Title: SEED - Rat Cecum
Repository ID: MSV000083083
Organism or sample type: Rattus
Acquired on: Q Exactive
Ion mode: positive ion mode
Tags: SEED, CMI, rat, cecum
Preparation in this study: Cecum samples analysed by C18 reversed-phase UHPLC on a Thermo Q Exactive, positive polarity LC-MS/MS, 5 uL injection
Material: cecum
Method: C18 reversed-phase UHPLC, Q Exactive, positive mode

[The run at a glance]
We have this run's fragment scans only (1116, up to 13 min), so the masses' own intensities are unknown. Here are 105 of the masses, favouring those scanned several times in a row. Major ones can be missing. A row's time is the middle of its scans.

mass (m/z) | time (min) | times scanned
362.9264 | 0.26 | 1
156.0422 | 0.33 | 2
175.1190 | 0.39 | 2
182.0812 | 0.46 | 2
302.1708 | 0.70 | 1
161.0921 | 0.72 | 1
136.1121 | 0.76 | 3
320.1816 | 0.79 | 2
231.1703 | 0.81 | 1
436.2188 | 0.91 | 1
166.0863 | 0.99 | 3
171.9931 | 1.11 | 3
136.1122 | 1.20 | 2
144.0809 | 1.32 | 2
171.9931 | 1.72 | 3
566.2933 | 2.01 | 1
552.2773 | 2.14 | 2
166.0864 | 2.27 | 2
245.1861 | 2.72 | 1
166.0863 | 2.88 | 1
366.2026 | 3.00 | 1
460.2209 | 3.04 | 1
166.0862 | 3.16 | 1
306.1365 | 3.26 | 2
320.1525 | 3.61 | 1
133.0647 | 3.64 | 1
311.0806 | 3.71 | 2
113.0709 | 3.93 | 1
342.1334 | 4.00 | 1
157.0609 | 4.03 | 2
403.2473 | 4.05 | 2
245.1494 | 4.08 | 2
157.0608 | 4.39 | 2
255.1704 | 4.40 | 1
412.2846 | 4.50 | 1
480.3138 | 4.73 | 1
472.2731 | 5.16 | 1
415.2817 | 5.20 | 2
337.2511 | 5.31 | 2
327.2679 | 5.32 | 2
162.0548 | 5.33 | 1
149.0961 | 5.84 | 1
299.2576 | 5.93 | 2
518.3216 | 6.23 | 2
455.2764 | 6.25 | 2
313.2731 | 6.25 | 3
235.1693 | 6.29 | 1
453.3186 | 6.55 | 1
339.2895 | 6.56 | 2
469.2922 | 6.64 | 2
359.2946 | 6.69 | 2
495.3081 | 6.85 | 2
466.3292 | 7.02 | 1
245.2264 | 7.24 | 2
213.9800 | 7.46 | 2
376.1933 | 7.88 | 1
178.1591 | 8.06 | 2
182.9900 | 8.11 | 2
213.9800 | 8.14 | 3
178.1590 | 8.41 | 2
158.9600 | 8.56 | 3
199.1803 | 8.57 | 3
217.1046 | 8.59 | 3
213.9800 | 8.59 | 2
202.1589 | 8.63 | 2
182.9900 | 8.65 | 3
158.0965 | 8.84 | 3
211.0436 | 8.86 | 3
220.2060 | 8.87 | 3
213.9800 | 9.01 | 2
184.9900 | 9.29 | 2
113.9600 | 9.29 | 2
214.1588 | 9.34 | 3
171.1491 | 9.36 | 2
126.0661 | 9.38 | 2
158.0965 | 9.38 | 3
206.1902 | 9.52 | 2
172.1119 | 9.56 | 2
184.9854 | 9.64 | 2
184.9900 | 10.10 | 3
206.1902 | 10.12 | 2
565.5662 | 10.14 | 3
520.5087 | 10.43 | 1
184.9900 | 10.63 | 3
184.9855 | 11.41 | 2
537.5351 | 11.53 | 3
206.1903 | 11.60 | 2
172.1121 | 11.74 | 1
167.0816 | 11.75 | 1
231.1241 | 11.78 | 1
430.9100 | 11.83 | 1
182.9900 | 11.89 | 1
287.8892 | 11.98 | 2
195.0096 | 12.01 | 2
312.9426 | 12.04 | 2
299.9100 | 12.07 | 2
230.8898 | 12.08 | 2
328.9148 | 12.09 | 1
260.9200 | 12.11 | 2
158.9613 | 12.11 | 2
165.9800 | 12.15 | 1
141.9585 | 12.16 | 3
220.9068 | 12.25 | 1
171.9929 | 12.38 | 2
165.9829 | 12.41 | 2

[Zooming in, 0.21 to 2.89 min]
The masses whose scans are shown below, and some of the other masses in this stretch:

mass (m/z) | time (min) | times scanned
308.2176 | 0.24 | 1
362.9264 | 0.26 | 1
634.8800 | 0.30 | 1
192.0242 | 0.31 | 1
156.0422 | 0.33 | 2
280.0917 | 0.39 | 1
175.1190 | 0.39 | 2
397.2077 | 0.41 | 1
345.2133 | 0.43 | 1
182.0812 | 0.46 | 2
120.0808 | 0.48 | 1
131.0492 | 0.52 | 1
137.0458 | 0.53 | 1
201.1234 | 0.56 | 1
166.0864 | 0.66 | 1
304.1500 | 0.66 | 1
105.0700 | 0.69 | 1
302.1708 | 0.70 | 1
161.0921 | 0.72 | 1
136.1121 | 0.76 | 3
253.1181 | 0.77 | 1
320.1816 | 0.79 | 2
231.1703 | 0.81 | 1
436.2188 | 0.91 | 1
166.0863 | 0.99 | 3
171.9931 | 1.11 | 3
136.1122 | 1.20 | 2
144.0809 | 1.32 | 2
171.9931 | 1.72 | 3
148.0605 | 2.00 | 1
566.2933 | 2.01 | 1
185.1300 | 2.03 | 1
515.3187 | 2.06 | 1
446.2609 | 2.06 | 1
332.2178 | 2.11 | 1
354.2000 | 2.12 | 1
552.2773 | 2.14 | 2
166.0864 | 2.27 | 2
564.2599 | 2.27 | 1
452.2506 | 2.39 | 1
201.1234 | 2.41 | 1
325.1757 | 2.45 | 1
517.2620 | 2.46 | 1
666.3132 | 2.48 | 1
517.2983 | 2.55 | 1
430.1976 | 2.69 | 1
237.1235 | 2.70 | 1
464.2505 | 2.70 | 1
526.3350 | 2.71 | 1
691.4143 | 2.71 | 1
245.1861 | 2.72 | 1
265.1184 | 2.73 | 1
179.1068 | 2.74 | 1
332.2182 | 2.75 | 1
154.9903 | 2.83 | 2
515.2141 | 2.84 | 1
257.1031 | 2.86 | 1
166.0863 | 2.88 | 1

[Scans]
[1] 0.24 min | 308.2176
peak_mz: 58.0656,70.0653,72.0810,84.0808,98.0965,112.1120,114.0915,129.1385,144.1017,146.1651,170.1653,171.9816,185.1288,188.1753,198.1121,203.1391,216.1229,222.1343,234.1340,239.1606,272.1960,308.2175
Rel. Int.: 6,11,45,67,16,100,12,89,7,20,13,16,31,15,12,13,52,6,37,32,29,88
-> C13H30N3O5+; most likely C13H29N3O5 as [M+H]+. No structure assigned.
Fragment ions: 58.0656 C3H8N+ | 70.0653 C4H8N+ | 72.0810 C4H10N+ | 84.0808 C5H10N+ | 98.0965 C6H12N+ | 112.1120 C7H14N+ | 114.0915 C6H12NO+ | 129.1385 C7H17N2+ | 144.1017 C7H14NO2+ | 146.1651 C7H20N3+ | 170.1653 C9H20N3+ | 188.1753 C9H22N3O+ | 198.1121 C10H16NO3+ | 203.1391 C9H19N2O3+ | 216.1229 C10H18NO4+ | 222.1343 C9H20NO5+ loss of C4H10N2 | 234.1340 C10H20NO5+ loss of C3H10N2 | 239.1606 C9H23N2O5+ loss of C4H7N | 272.1960 C13H26N3O3+ loss of 2 H2O | 308.2175 C13H30N3O5+ (precursor)

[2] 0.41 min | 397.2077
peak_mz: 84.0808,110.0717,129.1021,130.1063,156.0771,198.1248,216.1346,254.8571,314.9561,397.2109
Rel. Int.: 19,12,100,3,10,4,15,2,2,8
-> Low-mass fragments fit 156.0771 C6H10N3O2+, 129.1021 C6H13N2O+, 110.0717 C5H8N3+, 84.0808 C5H10N+. Candidate ion formulas, none certain: C18H29N4O6+ 0.33.

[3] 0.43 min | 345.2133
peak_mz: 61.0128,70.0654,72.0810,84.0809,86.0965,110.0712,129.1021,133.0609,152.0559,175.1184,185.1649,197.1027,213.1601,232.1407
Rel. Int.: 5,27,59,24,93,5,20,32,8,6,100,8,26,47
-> C15H29N4O5+; most likely C15H28N4O5 as [M+H]+. No structure assigned.
Fragment ions: 70.0654 C4H8N+ | 72.0810 C4H10N+ | 84.0809 C5H10N+ | 86.0965 C5H12N+ | 110.0712 C5H8N3+ | 129.1021 C6H13N2O+ | 133.0609 C4H9N2O3+ | 152.0559 C4H10NO5+ | 175.1184 C6H15N4O2+ | 185.1649 C10H21N2O+ | 197.1027 C8H13N4O2+ | 213.1601 C11H21N2O2+
Candidates for C15H28N4O5 [M+H]+, with the chance of each: Val-Leu-Asn, CC(C)CC(NC(=O)C(N)C(C)C)C(=O)NC(CC(N)=O)C(=O)O 21% | Val-Ile-Asn, CCC(C)C(NC(=O)C(N)C(C)C)C(=O)NC(CC(N)=O)C(=O)O 8% | other 71%

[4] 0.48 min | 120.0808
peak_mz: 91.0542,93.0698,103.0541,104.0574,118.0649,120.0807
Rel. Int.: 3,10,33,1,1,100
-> Composition C8H10N+; not identified further.
Fragment ions: 91.0542 C7H7+ loss of CH3N | 93.0698 C7H9+ loss of HCN | 103.0541 C8H7+ loss of NH3 | 120.0807 C8H10N+ (precursor)

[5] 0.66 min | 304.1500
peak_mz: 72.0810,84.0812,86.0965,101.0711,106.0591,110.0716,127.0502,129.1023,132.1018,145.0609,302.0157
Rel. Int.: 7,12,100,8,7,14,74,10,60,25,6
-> C12H22N3O6+; most likely C12H21N3O6 as [M+H]+. No structure assigned.
Fragment ions: 72.0810 C4H10N+ | 84.0812 C5H10N+ | 86.0965 C5H12N+ | 101.0711 C4H9N2O+ | 110.0716 C5H8N3+ | 127.0502 C5H7N2O2+ | 129.1023 C6H13N2O+ | 132.1018 C6H14NO2+ | 145.0609 C5H9N2O3+
Candidates for C12H21N3O6 [M+H]+, with the chance of each: Gly-Asp-Leu, CC(C)CC(NC(=O)C(CC(=O)O)NC(=O)CN)C(=O)O 11% | Gly-Asp-Ile, CCC(C)C(NC(=O)C(CC(=O)O)NC(=O)CN)C(=O)O 11% | other 78%

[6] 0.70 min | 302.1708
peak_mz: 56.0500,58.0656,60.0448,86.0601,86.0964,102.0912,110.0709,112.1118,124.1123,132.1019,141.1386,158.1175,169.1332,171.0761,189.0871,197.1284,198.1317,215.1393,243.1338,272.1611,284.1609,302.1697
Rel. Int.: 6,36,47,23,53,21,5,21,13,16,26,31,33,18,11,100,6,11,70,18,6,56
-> Composition C13H24N3O5+; not identified further.
Fragment ions: 56.0500 C3H6N+ | 58.0656 C3H8N+ | 60.0448 C2H6NO+ | 86.0601 C4H8NO+ | 86.0964 C5H12N+ | 102.0912 C5H12NO+ | 110.0709 C5H8N3+ | 112.1118 C7H14N+ | 124.1123 C8H14N+ | 132.1019 C6H14NO2+ | 141.1386 C8H17N2+ | 158.1175 C8H16NO2+ | 169.1332 C9H17N2O+ | 171.0761 C7H11N2O3+ | 189.0871 C7H13N2O4+ | 197.1284 C10H17N2O2+ | 215.1393 C10H19N2O3+ loss of C3H5NO2 | 243.1338 C11H19N2O4+ loss of C2H5NO | 272.1611 C12H22N3O4+ loss of CH2O | 284.1609 C13H22N3O4+ loss of H2O | 302.1697 C13H24N3O5+ (precursor)

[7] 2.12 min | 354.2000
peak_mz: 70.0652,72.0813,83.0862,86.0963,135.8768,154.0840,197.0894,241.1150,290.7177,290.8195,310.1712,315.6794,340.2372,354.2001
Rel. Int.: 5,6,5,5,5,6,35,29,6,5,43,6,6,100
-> C15H29N3NaO5+; most likely C15H29N3O5 as [M+Na]+. No structure assigned.
Fragment ions: 70.0652 C4H8N+ | 72.0813 C4H10N+ | 83.0862 C6H11+ | 86.0963 C5H12N+ | 154.0840 C6H13NNaO2+ | 197.0894 C7H14N2NaO3+ | 241.1150 C9H18N2NaO4+ | 354.2001 C15H29N3NaO5+ (precursor)

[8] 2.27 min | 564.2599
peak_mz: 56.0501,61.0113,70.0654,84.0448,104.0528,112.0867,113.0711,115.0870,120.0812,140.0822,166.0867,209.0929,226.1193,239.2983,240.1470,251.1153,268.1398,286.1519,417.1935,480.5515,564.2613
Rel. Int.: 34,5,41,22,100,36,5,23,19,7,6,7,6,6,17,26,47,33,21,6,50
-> Tentative composition C25H38N7O6S+.
Fragment ions: 56.0501 C3H6N+ | 61.0113 C2H5S+ | 70.0654 C4H8N+ | 84.0448 C4H6NO+ | 104.0528 C4H10NS+ | 112.0867 C5H10N3+ | 113.0711 C5H9N2O+ | 115.0870 C5H11N2O+ | 120.0812 C8H10N+ | 140.0822 C6H10N3O+ | 209.0929 C10H13N2O3+ | 226.1193 C10H16N3O3+ | 240.1470 C12H20N2O3+• | 268.1398 C11H18N5O3+ | 564.2613 C25H38N7O6S+ (precursor)

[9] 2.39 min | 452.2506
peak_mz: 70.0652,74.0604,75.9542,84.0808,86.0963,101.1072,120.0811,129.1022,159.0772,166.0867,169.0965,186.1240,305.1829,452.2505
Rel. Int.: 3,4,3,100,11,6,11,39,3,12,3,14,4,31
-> Tentative composition C21H34N5O6+.
Fragment ions: 74.0604 C3H8NO+ | 84.0808 C5H10N+ | 86.0963 C5H12N+ | 101.1072 C5H13N2+ | 120.0811 C8H10N+ | 129.1022 C6H13N2O+ | 166.0867 C9H12NO2+ | 186.1240 C8H16N3O2+ | 452.2505 C21H34N5O6+ (precursor)

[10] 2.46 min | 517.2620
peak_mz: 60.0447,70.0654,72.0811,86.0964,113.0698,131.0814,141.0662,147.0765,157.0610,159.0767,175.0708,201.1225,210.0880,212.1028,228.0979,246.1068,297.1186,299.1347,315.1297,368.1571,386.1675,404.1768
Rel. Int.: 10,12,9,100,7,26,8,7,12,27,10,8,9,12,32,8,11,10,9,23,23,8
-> Low-mass fragments fit 159.0767 C6H11N2O3+, 157.0610 C6H9N2O3+, 147.0765 C5H11N2O3+, 141.0662 C6H9N2O2+, 131.0814 C5H11N2O2+, 86.0964 C5H12N+, 72.0811 C4H10N+, 70.0654 C4H8N+, 60.0447 C2H6NO+.

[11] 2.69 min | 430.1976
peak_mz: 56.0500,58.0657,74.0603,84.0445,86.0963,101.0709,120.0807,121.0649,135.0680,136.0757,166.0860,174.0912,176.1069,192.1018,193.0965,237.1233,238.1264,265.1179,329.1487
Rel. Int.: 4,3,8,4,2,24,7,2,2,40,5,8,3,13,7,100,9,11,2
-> Likely Thr-Tyr-Phe, CC(O)C(N)C(=O)NC(Cc1ccc(O)cc1)C(=O)NC(Cc1ccccc1)C(=O)O or a close isomer (C22H27N3O6, [M+H]+).
Fragment ions: 74.0603 C3H8NO+ | 84.0445 C4H6NO+ | 101.0709 C4H9N2O+ | 120.0807 C8H10N+ | 136.0757 C8H10NO+ | 166.0860 C9H12NO2+ | 174.0912 C11H12NO+ | 192.1018 C11H14NO2+ | 193.0965 C10H13N2O2+ | 237.1233 C12H17N2O3+ | 265.1179 C13H17N2O4+

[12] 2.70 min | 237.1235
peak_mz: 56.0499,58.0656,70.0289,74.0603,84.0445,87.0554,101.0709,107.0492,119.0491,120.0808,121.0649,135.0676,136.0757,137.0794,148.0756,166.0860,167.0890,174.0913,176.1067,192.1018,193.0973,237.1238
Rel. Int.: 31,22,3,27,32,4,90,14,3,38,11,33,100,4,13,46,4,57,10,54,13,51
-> Precursor loses CH3NO to 192.1018. Candidate ion formulas, none certain: C12H17N2O3+ 0.80. If right, neutral C12H16N2O3, [M+H]+. If C12H17N2O3+: assigned ions: 193.0973 C10H13N2O2+, 192.1018 C11H14NO2+, 176.1067 C11H14NO+, 174.0913 C11H12NO+, 166.0860 C9H12NO2+, 148.0756 C9H10NO+, 136.0757 C8H10NO+, 121.0649 C8H9O+, 120.0808 C8H10N+, 107.0492 C7H7O+, 101.0709 C4H9N2O+, 84.0445 C4H6NO+, 74.0603 C3H8NO+, 58.0656 C3H8N+, 56.0499 C3H6N+.

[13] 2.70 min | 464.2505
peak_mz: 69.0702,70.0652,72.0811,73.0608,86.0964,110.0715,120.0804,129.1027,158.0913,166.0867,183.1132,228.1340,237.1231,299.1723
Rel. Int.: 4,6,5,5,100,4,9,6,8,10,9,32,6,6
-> C22H34N5O6+; most likely C22H33N5O6 as [M+H]+. No structure assigned.
Fragment ions: 70.0652 C4H8N+ | 72.0811 C4H10N+ | 86.0964 C5H12N+ | 120.0804 C8H10N+ | 129.1027 C6H13N2O+ | 166.0867 C9H12NO2+ | 183.1132 C9H15N2O2+ | 228.1340 C10H18N3O3+ | 237.1231 C12H17N2O3+ | 299.1723 C13H23N4O4+
Candidates for C22H33N5O6 [M+H]+, with the chance of each: CC(C)CC(N)C(=O)NC(CC(N)=O)C(=O)NC(C)C(=O)NC(Cc1ccccc1)C(=O)O (in silico) 11% | other 89%

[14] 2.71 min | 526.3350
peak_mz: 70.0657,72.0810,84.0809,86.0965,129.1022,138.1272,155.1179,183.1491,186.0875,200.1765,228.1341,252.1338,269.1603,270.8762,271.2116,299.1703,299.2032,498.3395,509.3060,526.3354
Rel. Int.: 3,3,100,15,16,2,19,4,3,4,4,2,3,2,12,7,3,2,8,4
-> Low-mass fragments fit 155.1179 C8H15N2O+, 129.1022 C6H13N2O+, 86.0965 C5H12N+, 84.0809 C5H10N+.

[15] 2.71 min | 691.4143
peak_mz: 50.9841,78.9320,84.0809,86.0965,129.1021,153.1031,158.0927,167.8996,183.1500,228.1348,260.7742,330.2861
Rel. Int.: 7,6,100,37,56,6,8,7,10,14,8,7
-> Low-mass fragments fit 158.0927 C6H12N3O2+, 129.1021 C6H13N2O+, 86.0965 C5H12N+, 84.0809 C5H10N+.

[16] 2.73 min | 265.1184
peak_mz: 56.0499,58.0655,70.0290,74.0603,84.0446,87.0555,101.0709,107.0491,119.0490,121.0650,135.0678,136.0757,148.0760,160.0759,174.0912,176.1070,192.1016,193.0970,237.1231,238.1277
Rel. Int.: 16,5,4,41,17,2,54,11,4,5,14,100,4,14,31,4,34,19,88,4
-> Precursor loses CO to 237.1231, C5H7NO3 to 136.0757. Candidate ion formulas, none certain: C13H17N2O4+ 0.82. If right, neutral C13H16N2O4, [M+H]+. If C13H17N2O4+: fragments: 237.1231 C12H17N2O3+, 193.0970 C10H13N2O2+, 192.1016 C11H14NO2+, 174.0912 C11H12NO+, 160.0759 C10H10NO+, 136.0757 C8H10NO+, 121.0650 C8H9O+, 119.0490 C8H7O+, 107.0491 C7H7O+, 101.0709 C4H9N2O+, 84.0446 C4H6NO+, 74.0603 C3H8NO+, 58.0655 C3H8N+, 56.0499 C3H6N+.

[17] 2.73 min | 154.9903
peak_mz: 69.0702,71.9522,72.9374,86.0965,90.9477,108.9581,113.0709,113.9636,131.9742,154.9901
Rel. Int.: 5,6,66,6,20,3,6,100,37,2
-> Likely inorganic or metal-containing ion.

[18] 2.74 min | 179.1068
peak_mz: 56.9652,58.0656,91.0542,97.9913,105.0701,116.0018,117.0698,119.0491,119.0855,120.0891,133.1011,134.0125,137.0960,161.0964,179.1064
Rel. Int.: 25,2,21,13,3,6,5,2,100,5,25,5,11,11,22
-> C11H15O2+; most likely C11H14O2 as [M+H]+. No structure assigned.
Fragment ions: 91.0542 C7H7+ loss of C4H8O2 | 117.0698 C9H9+ loss of C2H6O2 | 119.0855 C9H11+ loss of C2H4O2 | 133.1011 C10H13+ loss of CH2O2 | 137.0960 C9H13O+ loss of C2H2O | 161.0964 C11H13O+ loss of H2O | 179.1064 C11H15O2+ (precursor)
Candidates for C11H14O2 [M+H]+, with the chance of each: 3-(4-ethylphenyl)propanoic Acid, CCc1ccc(CCC(=O)O)cc1 6% | 2-Phenylpropyl Acetate, CC(=O)OCC(C)c1ccccc1 5% | other 89%

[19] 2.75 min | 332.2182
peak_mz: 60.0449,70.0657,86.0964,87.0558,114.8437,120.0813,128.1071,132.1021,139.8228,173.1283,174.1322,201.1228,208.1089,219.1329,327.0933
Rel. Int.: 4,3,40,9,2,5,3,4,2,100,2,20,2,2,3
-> C15H30N3O5+; most likely C15H29N3O5 as [M+H]+. No structure assigned. Class: Carboxylic acids and derivatives.
Fragment ions: 60.0449 C2H6NO+ | 86.0964 C5H12N+ | 87.0558 C3H7N2O+ | 120.0813 C8H10N+ | 132.1021 C6H14NO2+ | 173.1283 C8H17N2O2+ | 201.1228 C9H17N2O3+
Candidates for C15H29N3O5 [M+H]+, with the chance of each: Ser-Ile-Ile, CCC(C)C(NC(=O)C(NC(=O)C(N)CO)C(C)CC)C(=O)O 16% | Ser-Ile-Leu, CCC(C)C(NC(=O)C(N)CO)C(=O)NC(CC(C)C)C(=O)O 10% | Ser-Leu-Leu, CC(C)CC(NC(=O)C(CC(C)C)NC(=O)C(N)CO)C(=O)O 4% | Ser-Leu-Ile, CCC(C)C(NC(=O)C(CC(C)C)NC(=O)C(N)CO)C(=O)O 4% | other 66%

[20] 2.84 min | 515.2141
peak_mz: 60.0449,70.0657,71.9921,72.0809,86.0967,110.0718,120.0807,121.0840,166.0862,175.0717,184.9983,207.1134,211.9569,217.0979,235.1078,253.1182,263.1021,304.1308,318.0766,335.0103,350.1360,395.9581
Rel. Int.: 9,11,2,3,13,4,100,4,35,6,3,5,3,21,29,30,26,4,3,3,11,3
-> C25H31N4O8+; most likely C25H30N4O8 as [M+H]+. No structure assigned.
Fragment ions: 60.0449 C2H6NO+ | 70.0657 C4H8N+ | 86.0967 C5H12N+ | 120.0807 C8H10N+ | 166.0862 C9H12NO2+ | 175.0717 C6H11N2O4+ | 207.1134 C11H15N2O2+ | 217.0979 C12H13N2O2+ | 235.1078 C12H15N2O3+ | 253.1182 C12H17N2O4+ | 263.1021 C13H15N2O4+ | 350.1360 C18H22O7+•
Candidates for C25H30N4O8 [M+H]+, with the chance of each: NC(Cc1ccccc1)C(=O)NC(CC(=O)O)C(=O)NC(CO)C(=O)NC(Cc1ccccc1)C(=O)O (in silico) 20% | other 80%

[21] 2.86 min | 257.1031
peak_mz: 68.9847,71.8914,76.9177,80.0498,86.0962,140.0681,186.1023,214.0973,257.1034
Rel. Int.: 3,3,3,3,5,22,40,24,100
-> [M+H]+ of C13H12N4O2, probably Lumiflavin, Cc1cc2nc3c(O)nc(=O)nc-3n(C)c2cc1C. Class: Pteridines and derivatives.
Fragment ions: 80.0498 C5H6N+ | 186.1023 C11H12N3+ loss of C2HNO2 | 214.0973 C12H12N3O+ loss of HNCO | 257.1034 C13H13N4O2+ (precursor)
Candidates for C13H12N4O2 [M+H]+, with the chance of each: Lumiflavin, Cc1cc2nc3c(O)nc(=O)nc-3n(C)c2cc1C 80% | other 20%

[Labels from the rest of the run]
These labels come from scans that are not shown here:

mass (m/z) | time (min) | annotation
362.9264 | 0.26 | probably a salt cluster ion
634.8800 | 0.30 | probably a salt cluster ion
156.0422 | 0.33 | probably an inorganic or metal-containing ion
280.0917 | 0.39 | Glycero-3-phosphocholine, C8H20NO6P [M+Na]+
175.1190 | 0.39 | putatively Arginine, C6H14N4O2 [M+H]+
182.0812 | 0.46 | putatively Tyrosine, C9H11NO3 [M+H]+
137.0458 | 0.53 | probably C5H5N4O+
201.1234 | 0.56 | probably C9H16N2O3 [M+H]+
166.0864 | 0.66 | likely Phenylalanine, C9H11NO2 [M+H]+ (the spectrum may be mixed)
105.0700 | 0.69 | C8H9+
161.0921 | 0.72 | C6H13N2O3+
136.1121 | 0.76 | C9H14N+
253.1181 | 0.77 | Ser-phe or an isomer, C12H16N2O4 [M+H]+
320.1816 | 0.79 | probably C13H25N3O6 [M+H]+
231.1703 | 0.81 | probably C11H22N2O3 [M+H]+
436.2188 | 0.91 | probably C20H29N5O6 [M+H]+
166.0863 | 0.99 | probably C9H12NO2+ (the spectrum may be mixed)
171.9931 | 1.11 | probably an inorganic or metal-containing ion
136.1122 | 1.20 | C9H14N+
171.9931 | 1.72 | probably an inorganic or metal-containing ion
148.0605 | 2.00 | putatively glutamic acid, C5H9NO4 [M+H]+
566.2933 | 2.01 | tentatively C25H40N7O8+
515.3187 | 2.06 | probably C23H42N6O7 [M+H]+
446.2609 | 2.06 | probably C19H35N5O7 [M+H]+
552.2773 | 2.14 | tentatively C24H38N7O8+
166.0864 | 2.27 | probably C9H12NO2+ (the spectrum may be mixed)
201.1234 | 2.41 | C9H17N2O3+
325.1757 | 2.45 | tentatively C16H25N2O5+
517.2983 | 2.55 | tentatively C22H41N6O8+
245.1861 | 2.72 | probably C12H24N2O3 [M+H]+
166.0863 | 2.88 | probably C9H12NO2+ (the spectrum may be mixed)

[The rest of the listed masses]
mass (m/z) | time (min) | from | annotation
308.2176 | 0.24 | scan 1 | probably C13H29N3O5 [M+H]+
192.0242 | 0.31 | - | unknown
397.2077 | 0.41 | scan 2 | unknown
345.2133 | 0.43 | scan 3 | probably C15H28N4O5 [M+H]+
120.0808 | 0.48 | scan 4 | C8H10N+
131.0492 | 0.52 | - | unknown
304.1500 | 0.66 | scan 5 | probably C12H21N3O6 [M+H]+
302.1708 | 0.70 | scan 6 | C13H24N3O5+
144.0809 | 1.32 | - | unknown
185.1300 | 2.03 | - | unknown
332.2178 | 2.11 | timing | probably [M+H]+ of the molecule that gives 354.2000 (C15H29N3O5)
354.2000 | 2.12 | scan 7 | probably C15H29N3O5 [M+Na]+
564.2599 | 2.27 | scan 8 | tentatively C25H38N7O6S+
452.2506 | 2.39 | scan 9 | tentatively C21H34N5O6+
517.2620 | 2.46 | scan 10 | unknown
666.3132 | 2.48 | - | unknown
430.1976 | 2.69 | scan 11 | likely Thr-Tyr-Phe or an isomer, C22H27N3O6 [M+H]+
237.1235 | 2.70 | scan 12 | unknown
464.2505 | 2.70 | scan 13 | probably C22H33N5O6 [M+H]+
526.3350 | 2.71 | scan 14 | unknown
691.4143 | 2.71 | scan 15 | unknown
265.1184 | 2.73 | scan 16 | unknown
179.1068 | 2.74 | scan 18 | probably C11H14O2 [M+H]+
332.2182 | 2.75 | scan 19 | probably C15H29N3O5 [M+H]+
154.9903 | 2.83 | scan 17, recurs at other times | probably an inorganic or metal-containing ion (perhaps background, or a peak's tail)
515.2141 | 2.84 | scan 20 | probably C25H30N4O8 [M+H]+
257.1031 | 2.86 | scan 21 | likely Lumiflavin, C13H12N4O2 [M+H]+

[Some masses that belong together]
- At 2.12 min, 2 masses probably come from one molecule, C15H29N3O5: 354.2000 [M+Na]+ and 332.2178 [M+H]+.